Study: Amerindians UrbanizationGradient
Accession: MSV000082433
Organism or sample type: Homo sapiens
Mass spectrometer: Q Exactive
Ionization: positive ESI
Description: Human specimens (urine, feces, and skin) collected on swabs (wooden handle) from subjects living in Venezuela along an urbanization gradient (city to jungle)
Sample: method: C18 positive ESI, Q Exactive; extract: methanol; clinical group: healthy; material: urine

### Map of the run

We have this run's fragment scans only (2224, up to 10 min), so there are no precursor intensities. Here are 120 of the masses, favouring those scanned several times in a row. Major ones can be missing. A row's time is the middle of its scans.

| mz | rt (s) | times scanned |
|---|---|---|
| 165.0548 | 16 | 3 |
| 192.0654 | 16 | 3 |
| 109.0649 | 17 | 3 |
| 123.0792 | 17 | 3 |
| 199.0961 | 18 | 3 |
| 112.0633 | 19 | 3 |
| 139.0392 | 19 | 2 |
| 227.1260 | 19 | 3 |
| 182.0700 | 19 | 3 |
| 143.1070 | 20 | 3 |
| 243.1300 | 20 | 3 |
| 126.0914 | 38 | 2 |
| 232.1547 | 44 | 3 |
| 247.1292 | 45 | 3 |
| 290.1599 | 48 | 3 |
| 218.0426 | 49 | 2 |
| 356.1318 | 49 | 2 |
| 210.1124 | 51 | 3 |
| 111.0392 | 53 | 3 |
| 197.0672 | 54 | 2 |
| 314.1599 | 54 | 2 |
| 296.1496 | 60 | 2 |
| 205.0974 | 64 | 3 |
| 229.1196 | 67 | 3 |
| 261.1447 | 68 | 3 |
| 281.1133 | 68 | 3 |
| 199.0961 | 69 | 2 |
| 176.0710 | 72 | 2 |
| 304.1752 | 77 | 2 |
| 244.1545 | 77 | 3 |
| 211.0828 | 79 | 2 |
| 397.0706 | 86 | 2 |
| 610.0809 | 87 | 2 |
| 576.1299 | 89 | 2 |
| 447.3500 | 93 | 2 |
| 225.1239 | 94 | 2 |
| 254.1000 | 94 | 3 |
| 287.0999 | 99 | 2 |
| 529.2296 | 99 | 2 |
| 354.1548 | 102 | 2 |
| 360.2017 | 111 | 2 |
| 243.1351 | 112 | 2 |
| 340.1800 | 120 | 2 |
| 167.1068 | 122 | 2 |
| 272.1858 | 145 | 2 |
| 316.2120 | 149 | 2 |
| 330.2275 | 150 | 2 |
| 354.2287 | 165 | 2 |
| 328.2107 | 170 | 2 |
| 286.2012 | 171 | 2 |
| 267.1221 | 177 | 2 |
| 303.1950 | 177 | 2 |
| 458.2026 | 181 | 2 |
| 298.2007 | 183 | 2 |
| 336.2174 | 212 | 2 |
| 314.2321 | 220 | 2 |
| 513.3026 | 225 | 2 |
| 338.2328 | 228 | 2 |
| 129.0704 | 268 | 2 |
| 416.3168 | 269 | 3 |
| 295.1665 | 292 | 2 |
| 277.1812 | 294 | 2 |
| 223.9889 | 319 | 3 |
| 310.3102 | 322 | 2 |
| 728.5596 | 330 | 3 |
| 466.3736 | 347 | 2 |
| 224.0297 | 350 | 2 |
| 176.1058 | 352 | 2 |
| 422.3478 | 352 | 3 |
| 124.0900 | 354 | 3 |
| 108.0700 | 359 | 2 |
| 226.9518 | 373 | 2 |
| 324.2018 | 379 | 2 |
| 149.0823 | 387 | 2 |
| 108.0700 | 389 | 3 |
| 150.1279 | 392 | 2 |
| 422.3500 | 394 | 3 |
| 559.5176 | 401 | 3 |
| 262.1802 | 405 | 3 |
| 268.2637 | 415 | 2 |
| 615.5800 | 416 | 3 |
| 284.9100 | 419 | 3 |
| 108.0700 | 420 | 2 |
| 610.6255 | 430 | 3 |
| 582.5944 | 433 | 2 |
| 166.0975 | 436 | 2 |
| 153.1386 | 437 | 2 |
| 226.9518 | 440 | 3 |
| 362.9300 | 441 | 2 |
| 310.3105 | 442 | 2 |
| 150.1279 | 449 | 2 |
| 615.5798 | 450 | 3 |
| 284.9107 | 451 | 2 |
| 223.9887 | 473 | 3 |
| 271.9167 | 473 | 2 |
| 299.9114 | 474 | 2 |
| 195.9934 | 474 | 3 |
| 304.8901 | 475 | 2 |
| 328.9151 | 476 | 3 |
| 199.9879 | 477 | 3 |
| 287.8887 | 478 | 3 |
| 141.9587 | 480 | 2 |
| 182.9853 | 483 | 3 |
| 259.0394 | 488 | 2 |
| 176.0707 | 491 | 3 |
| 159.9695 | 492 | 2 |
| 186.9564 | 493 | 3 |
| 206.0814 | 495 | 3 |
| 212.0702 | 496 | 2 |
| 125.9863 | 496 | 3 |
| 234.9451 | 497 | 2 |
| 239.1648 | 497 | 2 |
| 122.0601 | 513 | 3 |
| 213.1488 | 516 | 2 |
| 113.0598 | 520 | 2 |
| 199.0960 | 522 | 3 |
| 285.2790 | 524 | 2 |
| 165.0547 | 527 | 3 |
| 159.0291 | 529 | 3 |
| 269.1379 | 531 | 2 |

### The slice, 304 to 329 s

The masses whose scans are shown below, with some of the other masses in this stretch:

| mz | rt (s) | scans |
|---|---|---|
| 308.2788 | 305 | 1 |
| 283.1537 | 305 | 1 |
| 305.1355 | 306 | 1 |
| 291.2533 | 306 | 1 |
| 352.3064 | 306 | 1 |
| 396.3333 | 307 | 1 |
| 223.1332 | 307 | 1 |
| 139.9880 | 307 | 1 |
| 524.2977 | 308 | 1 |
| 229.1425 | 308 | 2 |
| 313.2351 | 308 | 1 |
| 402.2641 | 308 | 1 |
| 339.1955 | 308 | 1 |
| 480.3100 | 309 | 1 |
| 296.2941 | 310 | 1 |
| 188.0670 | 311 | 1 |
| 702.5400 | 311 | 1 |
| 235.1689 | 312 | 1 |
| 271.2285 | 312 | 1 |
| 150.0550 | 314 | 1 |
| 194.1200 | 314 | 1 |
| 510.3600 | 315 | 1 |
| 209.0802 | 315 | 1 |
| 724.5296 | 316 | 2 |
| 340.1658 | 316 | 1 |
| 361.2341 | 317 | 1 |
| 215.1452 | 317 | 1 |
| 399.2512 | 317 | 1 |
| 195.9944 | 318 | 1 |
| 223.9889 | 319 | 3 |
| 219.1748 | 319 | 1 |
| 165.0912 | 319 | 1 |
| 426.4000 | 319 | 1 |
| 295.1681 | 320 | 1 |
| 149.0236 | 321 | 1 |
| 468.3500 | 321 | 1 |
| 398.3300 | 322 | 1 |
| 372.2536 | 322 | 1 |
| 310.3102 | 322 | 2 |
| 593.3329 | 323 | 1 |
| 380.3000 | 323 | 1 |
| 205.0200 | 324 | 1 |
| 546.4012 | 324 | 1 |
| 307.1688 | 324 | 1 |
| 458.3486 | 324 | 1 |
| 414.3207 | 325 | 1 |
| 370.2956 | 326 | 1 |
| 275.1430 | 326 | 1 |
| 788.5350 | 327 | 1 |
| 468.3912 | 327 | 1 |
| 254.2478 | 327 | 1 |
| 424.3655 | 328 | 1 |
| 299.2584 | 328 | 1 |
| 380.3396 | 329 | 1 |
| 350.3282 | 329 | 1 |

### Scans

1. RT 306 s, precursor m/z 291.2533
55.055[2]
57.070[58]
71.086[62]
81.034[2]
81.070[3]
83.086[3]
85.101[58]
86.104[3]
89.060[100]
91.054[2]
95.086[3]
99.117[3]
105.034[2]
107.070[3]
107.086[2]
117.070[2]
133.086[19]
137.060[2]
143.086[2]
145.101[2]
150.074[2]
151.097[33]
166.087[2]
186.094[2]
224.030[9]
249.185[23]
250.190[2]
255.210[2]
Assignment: Likely 2-[2-(2-decoxyethoxy)ethoxy]ethanol, CCCCCCCCCCOCCOCCOCCO or a close isomer (C16H34O4, [M+H]+).
Fragment ions: 57.070 = C4H9+; 71.086 = C5H11+; 85.101 = C6H13+; 151.097 = C6H15O4+

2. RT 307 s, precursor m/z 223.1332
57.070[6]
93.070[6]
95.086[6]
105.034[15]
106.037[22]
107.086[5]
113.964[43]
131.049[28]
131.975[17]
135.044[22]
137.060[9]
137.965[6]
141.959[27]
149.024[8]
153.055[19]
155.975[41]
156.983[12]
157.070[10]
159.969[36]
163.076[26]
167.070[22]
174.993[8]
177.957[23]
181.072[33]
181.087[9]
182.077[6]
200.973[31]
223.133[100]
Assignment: Best ion formula, uncertain: C13H19O3+. A better scan would help confirm this. Some main peaks are unassigned, so the spectrum may be mixed.

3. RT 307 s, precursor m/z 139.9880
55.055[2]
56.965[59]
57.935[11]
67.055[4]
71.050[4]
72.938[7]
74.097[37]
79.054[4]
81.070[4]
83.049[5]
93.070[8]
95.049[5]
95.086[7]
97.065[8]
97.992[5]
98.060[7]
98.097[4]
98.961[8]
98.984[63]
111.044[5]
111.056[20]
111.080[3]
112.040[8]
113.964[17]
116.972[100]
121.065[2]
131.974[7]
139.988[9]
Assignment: Likely inorganic or metal-containing ion. A better scan would help confirm this.

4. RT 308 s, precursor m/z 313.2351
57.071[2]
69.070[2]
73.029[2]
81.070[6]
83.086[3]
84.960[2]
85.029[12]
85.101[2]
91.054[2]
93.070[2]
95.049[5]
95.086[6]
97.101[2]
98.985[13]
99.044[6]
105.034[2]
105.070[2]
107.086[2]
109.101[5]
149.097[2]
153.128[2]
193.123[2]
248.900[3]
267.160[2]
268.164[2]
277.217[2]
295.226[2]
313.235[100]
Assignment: Appears at about the same time as scan 1, and together they fit one molecule, C16H34O4, as [M+H]+ there and [M+Na]+ here. So this ion is probably C16H34NaO4+.
Fragment ions: 57.071 = C4H9+; 69.070 = C5H9+; 73.029 = C3H5O2+; 81.070 = C6H9+; 83.086 = C6H11+; 85.029 = C4H5O2+; 85.101 = C6H13+; 91.054 = C7H7+; 93.070 = C7H9+; 95.049 = C6H7O+; 95.086 = C7H11+; 97.101 = C7H13+; 99.044 = C5H7O2+; 105.070 = C8H9+; 107.086 = C8H11+; 109.101 = C8H13+; 153.128 = C10H17O+; 295.226 = C16H32NaO3+; 313.235 = C16H34NaO4+ precursor

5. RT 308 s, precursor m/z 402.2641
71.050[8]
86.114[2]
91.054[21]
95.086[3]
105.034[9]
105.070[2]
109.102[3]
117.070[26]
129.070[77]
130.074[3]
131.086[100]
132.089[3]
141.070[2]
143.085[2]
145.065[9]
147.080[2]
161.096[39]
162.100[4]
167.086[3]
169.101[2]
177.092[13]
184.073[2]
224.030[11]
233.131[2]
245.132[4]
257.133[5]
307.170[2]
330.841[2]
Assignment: Ion formula C24H36NO4+; adduct and structure open. A better scan would help confirm this.
Fragment ions: 71.050 = C4H7O+; 91.054 = C7H7+; 105.034 = C7H5O+; 117.070 = C9H9+; 129.070 = C10H9+; 131.086 = C10H11+; 145.065 = C10H9O+; 161.096 = C11H13O+; 177.092 = C11H13O2+

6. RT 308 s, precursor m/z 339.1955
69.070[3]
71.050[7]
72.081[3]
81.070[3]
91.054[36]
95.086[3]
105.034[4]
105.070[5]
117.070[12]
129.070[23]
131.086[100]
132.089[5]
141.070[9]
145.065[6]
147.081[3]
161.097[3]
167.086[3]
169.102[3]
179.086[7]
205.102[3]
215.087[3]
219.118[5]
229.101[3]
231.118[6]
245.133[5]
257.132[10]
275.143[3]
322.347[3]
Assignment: Ion C22H27O3+, likely [M+H]+ of C22H26O3; structure open.
Fragment ions: 71.050 = C4H7O+; 91.054 = C7H7+; 105.034 = C7H5O+; 105.070 = C8H9+; 117.070 = C9H9+; 129.070 = C10H9+; 131.086 = C10H11+; 141.070 = C11H9+; 145.065 = C10H9O+; 179.086 = C14H11+; 219.118 = C17H15+; 245.133 = C19H17+; 257.132 = C20H17+

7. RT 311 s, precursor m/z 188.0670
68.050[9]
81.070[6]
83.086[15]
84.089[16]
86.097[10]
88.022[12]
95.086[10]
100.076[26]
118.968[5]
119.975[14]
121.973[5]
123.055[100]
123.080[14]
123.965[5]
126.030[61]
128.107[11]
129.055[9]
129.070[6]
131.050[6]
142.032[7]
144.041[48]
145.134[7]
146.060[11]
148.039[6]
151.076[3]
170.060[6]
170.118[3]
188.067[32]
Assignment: Ion formula C6H10N3O4+; adduct and structure open.

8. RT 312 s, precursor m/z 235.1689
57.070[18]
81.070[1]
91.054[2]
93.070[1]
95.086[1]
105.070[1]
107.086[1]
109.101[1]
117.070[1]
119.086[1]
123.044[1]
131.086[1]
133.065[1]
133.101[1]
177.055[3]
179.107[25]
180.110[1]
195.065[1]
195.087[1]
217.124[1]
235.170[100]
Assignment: Tentatively 3,5-Ditert-butyl-4-hydroxybenzaldehyde, CC(C)(C)c1cc(C=O)cc(C(C)(C)C)c1O or a related isomer (C15H22O2, [M+H]+).
Structure candidates for C15H22O2 [M+H]+, most likely first: 3,5-Ditert-butyl-4-hydroxybenzaldehyde, CC(C)(C)c1cc(C=O)cc(C(C)(C)C)c1O 43%; 3,5-Di-tert-butylsalicylaldehyde, CC(C)(C)c1cc(C=O)c(O)c(C(C)(C)C)c1 6%; something else 51%
Fragment ions: 57.070 = C4H9+; 81.070 = C6H9+; 91.054 = C7H7+; 105.070 = C8H9+; 117.070 = C9H9+; 123.044 = C7H7O2+; 131.086 = C10H11+; 133.065 = C9H9O+; 179.107 = C11H15O2+; 235.170 = C15H23O2+ precursor

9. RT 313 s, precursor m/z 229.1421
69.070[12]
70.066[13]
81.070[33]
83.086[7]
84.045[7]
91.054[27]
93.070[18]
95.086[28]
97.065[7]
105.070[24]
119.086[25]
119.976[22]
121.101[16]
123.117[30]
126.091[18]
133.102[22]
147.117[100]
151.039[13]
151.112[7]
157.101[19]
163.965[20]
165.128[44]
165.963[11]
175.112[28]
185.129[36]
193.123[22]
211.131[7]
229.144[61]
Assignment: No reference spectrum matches. No formula scored well. Low-mass fragments fit 165.128 C11H17O+, 151.112 C10H15O+, 123.117 C9H15+, 121.101 C9H13+, 97.065 C6H9O+, 95.086 C7H11+, 93.070 C7H9+, 83.086 C6H11+, 81.070 C6H9+, 70.066 C4H8N+, 69.070 C5H9+.

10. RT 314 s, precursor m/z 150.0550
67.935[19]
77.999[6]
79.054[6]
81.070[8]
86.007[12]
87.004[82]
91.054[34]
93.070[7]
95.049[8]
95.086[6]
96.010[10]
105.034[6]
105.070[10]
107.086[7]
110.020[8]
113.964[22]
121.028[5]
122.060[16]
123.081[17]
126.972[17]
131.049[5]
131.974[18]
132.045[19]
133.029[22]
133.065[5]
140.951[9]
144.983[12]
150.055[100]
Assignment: Ion formula C8H8NO2+; adduct and structure open.

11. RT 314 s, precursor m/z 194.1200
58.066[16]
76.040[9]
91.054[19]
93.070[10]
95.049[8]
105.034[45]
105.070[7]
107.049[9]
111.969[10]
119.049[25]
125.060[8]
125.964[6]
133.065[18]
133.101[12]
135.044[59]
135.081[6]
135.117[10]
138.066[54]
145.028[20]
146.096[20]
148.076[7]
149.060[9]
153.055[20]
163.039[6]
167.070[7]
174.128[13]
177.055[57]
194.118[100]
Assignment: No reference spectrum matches. No formula scored well. Low-mass fragments fit 135.081 C9H11O+, 76.040 C2H6NO2+, 58.066 C3H8N+.

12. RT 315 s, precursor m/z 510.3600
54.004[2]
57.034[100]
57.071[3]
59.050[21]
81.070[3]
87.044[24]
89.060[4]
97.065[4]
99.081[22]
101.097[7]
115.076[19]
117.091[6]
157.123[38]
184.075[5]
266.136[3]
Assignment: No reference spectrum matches. Tentative formulas, best first: C32H48NO4+ 0.26. Low-mass fragments fit 157.123 C9H17O2+, 115.076 C6H11O2+, 101.097 C6H13O+, 99.081 C6H11O+, 87.044 C4H7O2+, 59.050 C3H7O+, 57.034 C3H5O+.

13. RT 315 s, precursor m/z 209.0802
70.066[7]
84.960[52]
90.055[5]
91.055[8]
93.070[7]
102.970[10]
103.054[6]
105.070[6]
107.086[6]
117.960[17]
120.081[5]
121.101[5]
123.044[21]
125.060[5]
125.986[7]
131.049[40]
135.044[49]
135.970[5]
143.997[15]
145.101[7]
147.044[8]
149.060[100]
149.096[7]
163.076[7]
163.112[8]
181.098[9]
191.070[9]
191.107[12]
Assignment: Best ion formula, uncertain: C11H13O4+. A better scan would help confirm this.
Fragment ions: 91.055 = C7H7+; 93.070 = C7H9+; 103.054 = C8H7+; 105.070 = C8H9+; 107.086 = C8H11+; 121.101 = C9H13+; 123.044 = C7H7O2+; 125.060 = C7H9O2+; 131.049 = C9H7O+; 135.044 = C8H7O2+; 147.044 = C9H7O2+; 149.060 = C9H9O2+; 163.076 = C10H11O2+; 191.070 = C11H11O3+

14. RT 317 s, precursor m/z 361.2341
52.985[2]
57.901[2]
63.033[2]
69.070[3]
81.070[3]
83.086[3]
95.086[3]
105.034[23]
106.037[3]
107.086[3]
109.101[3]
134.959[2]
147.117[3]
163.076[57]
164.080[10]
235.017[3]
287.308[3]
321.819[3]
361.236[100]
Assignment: Best ion formula, uncertain: C20H34NaO4+.
Fragment ions: 69.070 = C5H9+; 81.070 = C6H9+; 83.086 = C6H11+; 95.086 = C7H11+; 105.034 = C7H5O+; 107.086 = C8H11+; 109.101 = C8H13+; 147.117 = C11H15+; 163.076 = C10H11O2+; 361.236 = C20H34NaO4+ precursor

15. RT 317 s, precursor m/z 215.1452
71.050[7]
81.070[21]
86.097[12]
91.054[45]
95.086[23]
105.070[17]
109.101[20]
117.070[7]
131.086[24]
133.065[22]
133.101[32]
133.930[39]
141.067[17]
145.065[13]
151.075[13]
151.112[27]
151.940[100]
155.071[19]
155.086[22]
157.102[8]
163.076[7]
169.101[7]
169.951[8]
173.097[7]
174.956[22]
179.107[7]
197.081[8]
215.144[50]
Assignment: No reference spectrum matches. No formula scored well. Low-mass fragments fit 157.102 C12H13+, 155.086 C12H11+, 133.101 C10H13+, 131.086 C10H11+, 117.070 C9H9+, 109.101 C8H13+, 105.070 C8H9+, 95.086 C7H11+, 91.054 C7H7+, 81.070 C6H9+, 71.050 C4H7O+.

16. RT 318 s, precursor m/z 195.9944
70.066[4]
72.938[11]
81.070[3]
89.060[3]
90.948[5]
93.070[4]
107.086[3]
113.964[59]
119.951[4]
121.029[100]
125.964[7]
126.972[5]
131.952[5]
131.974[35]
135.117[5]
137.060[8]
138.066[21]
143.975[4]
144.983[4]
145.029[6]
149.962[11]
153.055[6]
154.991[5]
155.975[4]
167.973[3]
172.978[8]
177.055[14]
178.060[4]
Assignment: Likely inorganic or metal-containing ion.

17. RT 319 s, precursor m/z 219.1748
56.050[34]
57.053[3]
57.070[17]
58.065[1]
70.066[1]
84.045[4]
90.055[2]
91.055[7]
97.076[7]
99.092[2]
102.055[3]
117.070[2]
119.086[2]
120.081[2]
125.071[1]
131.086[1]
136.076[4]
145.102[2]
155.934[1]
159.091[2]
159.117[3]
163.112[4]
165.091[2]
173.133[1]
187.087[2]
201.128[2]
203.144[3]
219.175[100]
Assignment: Best ion formula, uncertain: C15H23O+.

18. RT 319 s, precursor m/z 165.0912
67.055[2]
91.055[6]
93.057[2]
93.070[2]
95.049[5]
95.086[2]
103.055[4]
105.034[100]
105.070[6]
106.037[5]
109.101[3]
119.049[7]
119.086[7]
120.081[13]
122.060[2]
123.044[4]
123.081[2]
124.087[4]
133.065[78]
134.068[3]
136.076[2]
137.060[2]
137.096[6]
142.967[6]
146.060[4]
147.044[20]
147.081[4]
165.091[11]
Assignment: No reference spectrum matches. Tentative formulas, best first: C10H13O2+ 0.87. Assuming C10H13O2+: assigned ions: 137.096 C9H13O+, 133.065 C9H9O+, 119.086 C9H11+, 119.049 C8H7O+, 105.070 C8H9+, 105.034 C7H5O+, 103.055 C8H7+, 95.049 C6H7O+, 91.055 C7H7+. Mass differences fit CH4O to 133.065.

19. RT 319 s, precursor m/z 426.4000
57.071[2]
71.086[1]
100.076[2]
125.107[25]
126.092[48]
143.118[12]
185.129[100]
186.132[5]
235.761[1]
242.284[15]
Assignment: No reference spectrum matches. No formula scored well. Low-mass fragments fit 126.092 C7H12NO+, 125.107 C7H13N2+.

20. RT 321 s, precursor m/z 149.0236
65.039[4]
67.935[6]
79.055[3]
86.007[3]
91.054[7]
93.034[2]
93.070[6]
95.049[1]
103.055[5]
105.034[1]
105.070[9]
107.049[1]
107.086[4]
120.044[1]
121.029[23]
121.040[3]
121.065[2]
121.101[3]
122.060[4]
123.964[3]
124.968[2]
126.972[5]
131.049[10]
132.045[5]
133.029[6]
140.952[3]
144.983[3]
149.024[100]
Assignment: Ion formula C8H5O3+; adduct and structure open.

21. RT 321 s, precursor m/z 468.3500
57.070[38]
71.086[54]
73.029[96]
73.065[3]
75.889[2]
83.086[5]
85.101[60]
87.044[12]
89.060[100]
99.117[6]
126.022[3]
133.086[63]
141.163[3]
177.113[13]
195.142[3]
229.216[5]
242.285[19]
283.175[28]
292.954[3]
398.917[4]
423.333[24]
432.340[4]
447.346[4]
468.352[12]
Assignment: Ion C23H50NO8+, likely [M+NH4]+ of C23H46O8; structure open.
Structure candidates for C23H46O8 [M+NH4]+, most likely first: CCCCCCCCCCOCCOCCOCCOCCOCCOCCOC=O (in silico) 19%; something else 81%
Fragment ions: 57.070 = C4H9+; 71.086 = C5H11+; 73.029 = C3H5O2+; 83.086 = C6H11+; 85.101 = C6H13+; 87.044 = C4H7O2+; 89.060 = C4H9O2+; 99.117 = C7H15+; 133.086 = C6H13O3+; 177.113 = C8H17O4+; 229.216 = C14H29O2+; 242.285 = C16H36N+; 283.175 = C12H27O7+; 423.333 = C22H47O7+; 468.352 = C23H50NO8+ precursor

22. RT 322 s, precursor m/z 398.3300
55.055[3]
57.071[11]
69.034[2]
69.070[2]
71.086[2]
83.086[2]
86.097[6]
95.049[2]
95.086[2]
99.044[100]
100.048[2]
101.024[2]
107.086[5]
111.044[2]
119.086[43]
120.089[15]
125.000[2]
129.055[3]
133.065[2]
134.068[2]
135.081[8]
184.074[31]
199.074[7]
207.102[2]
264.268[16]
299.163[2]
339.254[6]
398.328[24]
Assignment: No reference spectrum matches. No formula scored well. Low-mass fragments fit 135.081 C9H11O+, 119.086 C9H11+, 107.086 C8H11+, 86.097 C5H12N+, 57.071 C4H9+.

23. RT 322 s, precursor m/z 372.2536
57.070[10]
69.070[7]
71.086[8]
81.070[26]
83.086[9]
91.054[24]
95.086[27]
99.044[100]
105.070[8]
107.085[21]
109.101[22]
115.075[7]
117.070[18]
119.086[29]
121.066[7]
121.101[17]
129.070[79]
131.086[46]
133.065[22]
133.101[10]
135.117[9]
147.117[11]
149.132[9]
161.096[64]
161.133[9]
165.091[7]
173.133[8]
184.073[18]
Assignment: Ion C23H34NO3+, likely [M+NH4]+ of C23H30O3; structure open. A better scan would help confirm this.
Fragment ions: 57.070 = C4H9+; 69.070 = C5H9+; 71.086 = C5H11+; 81.070 = C6H9+; 83.086 = C6H11+; 91.054 = C7H7+; 95.086 = C7H11+; 99.044 = C5H7O2+; 105.070 = C8H9+; 107.085 = C8H11+; 109.101 = C8H13+; 115.075 = C6H11O2+; 117.070 = C9H9+; 119.086 = C9H11+; 121.066 = C8H9O+; 121.101 = C9H13+; 129.070 = C10H9+; 131.086 = C10H11+; 133.065 = C9H9O+; 133.101 = C10H13+; 135.117 = C10H15+; 147.117 = C11H15+; 149.132 = C11H17+; 161.096 = C11H13O+; 161.133 = C12H17+; 165.091 = C10H13O2+; 173.133 = C13H17+

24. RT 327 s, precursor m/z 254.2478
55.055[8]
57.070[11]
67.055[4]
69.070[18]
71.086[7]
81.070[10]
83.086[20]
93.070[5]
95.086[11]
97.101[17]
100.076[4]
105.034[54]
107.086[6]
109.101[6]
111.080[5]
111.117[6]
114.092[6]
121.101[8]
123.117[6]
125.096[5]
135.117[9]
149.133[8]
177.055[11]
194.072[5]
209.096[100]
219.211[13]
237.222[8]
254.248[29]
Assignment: Ion formula C16H32NO+; adduct and structure open. A better scan would help confirm this.

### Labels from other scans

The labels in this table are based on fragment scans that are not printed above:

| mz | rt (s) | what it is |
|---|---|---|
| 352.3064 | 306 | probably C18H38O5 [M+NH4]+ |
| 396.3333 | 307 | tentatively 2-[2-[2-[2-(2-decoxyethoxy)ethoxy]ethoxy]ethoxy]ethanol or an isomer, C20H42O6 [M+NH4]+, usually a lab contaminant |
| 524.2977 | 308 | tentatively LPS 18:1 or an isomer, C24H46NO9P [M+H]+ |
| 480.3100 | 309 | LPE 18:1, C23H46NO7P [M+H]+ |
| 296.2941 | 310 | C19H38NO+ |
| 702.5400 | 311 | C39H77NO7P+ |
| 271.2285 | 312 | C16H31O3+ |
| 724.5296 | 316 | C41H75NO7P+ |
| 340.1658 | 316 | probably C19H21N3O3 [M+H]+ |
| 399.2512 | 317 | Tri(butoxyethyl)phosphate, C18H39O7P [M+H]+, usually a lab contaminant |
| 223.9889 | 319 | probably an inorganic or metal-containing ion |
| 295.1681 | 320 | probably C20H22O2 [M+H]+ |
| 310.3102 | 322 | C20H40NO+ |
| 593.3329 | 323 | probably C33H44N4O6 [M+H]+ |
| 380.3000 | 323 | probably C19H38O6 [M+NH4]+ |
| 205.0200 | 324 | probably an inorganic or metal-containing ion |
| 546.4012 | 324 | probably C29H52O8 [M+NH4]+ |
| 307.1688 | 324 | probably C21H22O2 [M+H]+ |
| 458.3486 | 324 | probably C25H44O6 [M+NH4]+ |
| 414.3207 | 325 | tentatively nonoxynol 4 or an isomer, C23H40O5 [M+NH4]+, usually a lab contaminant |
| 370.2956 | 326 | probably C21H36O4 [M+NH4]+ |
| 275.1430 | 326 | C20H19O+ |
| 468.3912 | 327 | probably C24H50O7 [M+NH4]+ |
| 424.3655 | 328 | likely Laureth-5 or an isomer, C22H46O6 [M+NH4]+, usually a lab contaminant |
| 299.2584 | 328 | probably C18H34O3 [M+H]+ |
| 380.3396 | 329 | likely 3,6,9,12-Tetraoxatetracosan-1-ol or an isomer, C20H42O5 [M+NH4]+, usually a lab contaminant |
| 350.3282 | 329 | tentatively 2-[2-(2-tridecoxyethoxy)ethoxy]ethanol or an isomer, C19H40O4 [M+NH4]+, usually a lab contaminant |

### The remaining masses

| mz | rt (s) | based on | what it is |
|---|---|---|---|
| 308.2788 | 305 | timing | probably [M+NH4]+ of the molecule that gives 291.2533 (likely 2-[2-(2-decoxyethoxy)ethoxy]ethanol or an isomer), usually a lab contaminant |
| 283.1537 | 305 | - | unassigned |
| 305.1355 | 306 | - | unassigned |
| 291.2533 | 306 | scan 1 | likely 2-[2-(2-decoxyethoxy)ethoxy]ethanol or an isomer, C16H34O4 [M+H]+, usually a lab contaminant |
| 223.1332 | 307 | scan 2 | tentatively C13H19O3+ (the spectrum may be mixed) |
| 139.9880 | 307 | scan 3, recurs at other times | probably an inorganic or metal-containing ion (perhaps background, or a peak's tail) |
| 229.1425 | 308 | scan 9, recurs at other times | unassigned (perhaps background, or a peak's tail) |
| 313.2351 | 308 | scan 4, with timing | probably [M+Na]+ of the molecule that gives 291.2533 (likely 2-[2-(2-decoxyethoxy)ethoxy]ethanol or an isomer), usually a lab contaminant |
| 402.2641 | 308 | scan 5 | probably C24H36NO4+ |
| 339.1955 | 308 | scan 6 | probably C22H26O3 [M+H]+ |
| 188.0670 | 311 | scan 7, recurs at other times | probably C6H10N3O4+ (perhaps background, or a peak's tail) |
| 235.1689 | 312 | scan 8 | tentatively 3,5-Ditert-butyl-4-hydroxybenzaldehyde or an isomer, C15H22O2 [M+H]+, usually a lab contaminant |
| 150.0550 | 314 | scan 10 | probably C8H8NO2+ |
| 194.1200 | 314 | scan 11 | unassigned |
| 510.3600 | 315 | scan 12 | unassigned |
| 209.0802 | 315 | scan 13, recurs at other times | tentatively C11H13O4+ (perhaps background, or a peak's tail) |
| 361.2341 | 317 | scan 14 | tentatively C20H34NaO4+ |
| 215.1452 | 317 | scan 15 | unassigned |
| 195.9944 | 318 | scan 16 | probably an inorganic or metal-containing ion |
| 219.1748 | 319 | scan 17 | tentatively C15H23O+ |
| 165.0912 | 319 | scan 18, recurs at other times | unassigned (perhaps background, or a peak's tail) |
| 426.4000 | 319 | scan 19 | unassigned |
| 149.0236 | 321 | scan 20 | probably C8H5O3+ |
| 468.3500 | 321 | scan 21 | probably C23H46O8 [M+NH4]+ |
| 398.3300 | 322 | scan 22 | unassigned |
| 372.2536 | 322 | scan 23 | probably C23H30O3 [M+NH4]+ |
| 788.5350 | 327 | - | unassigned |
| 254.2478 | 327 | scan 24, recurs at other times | probably C16H32NO+ (perhaps background, or a peak's tail) |

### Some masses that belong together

- At 306 s, 3 masses probably come from one molecule, likely 2-[2-(2-decoxyethoxy)ethoxy]ethanol or an isomer (C16H34O4), usually a lab contaminant: 291.2533 [M+H]+, 313.2351 [M+Na]+ and 308.2788 [M+NH4]+.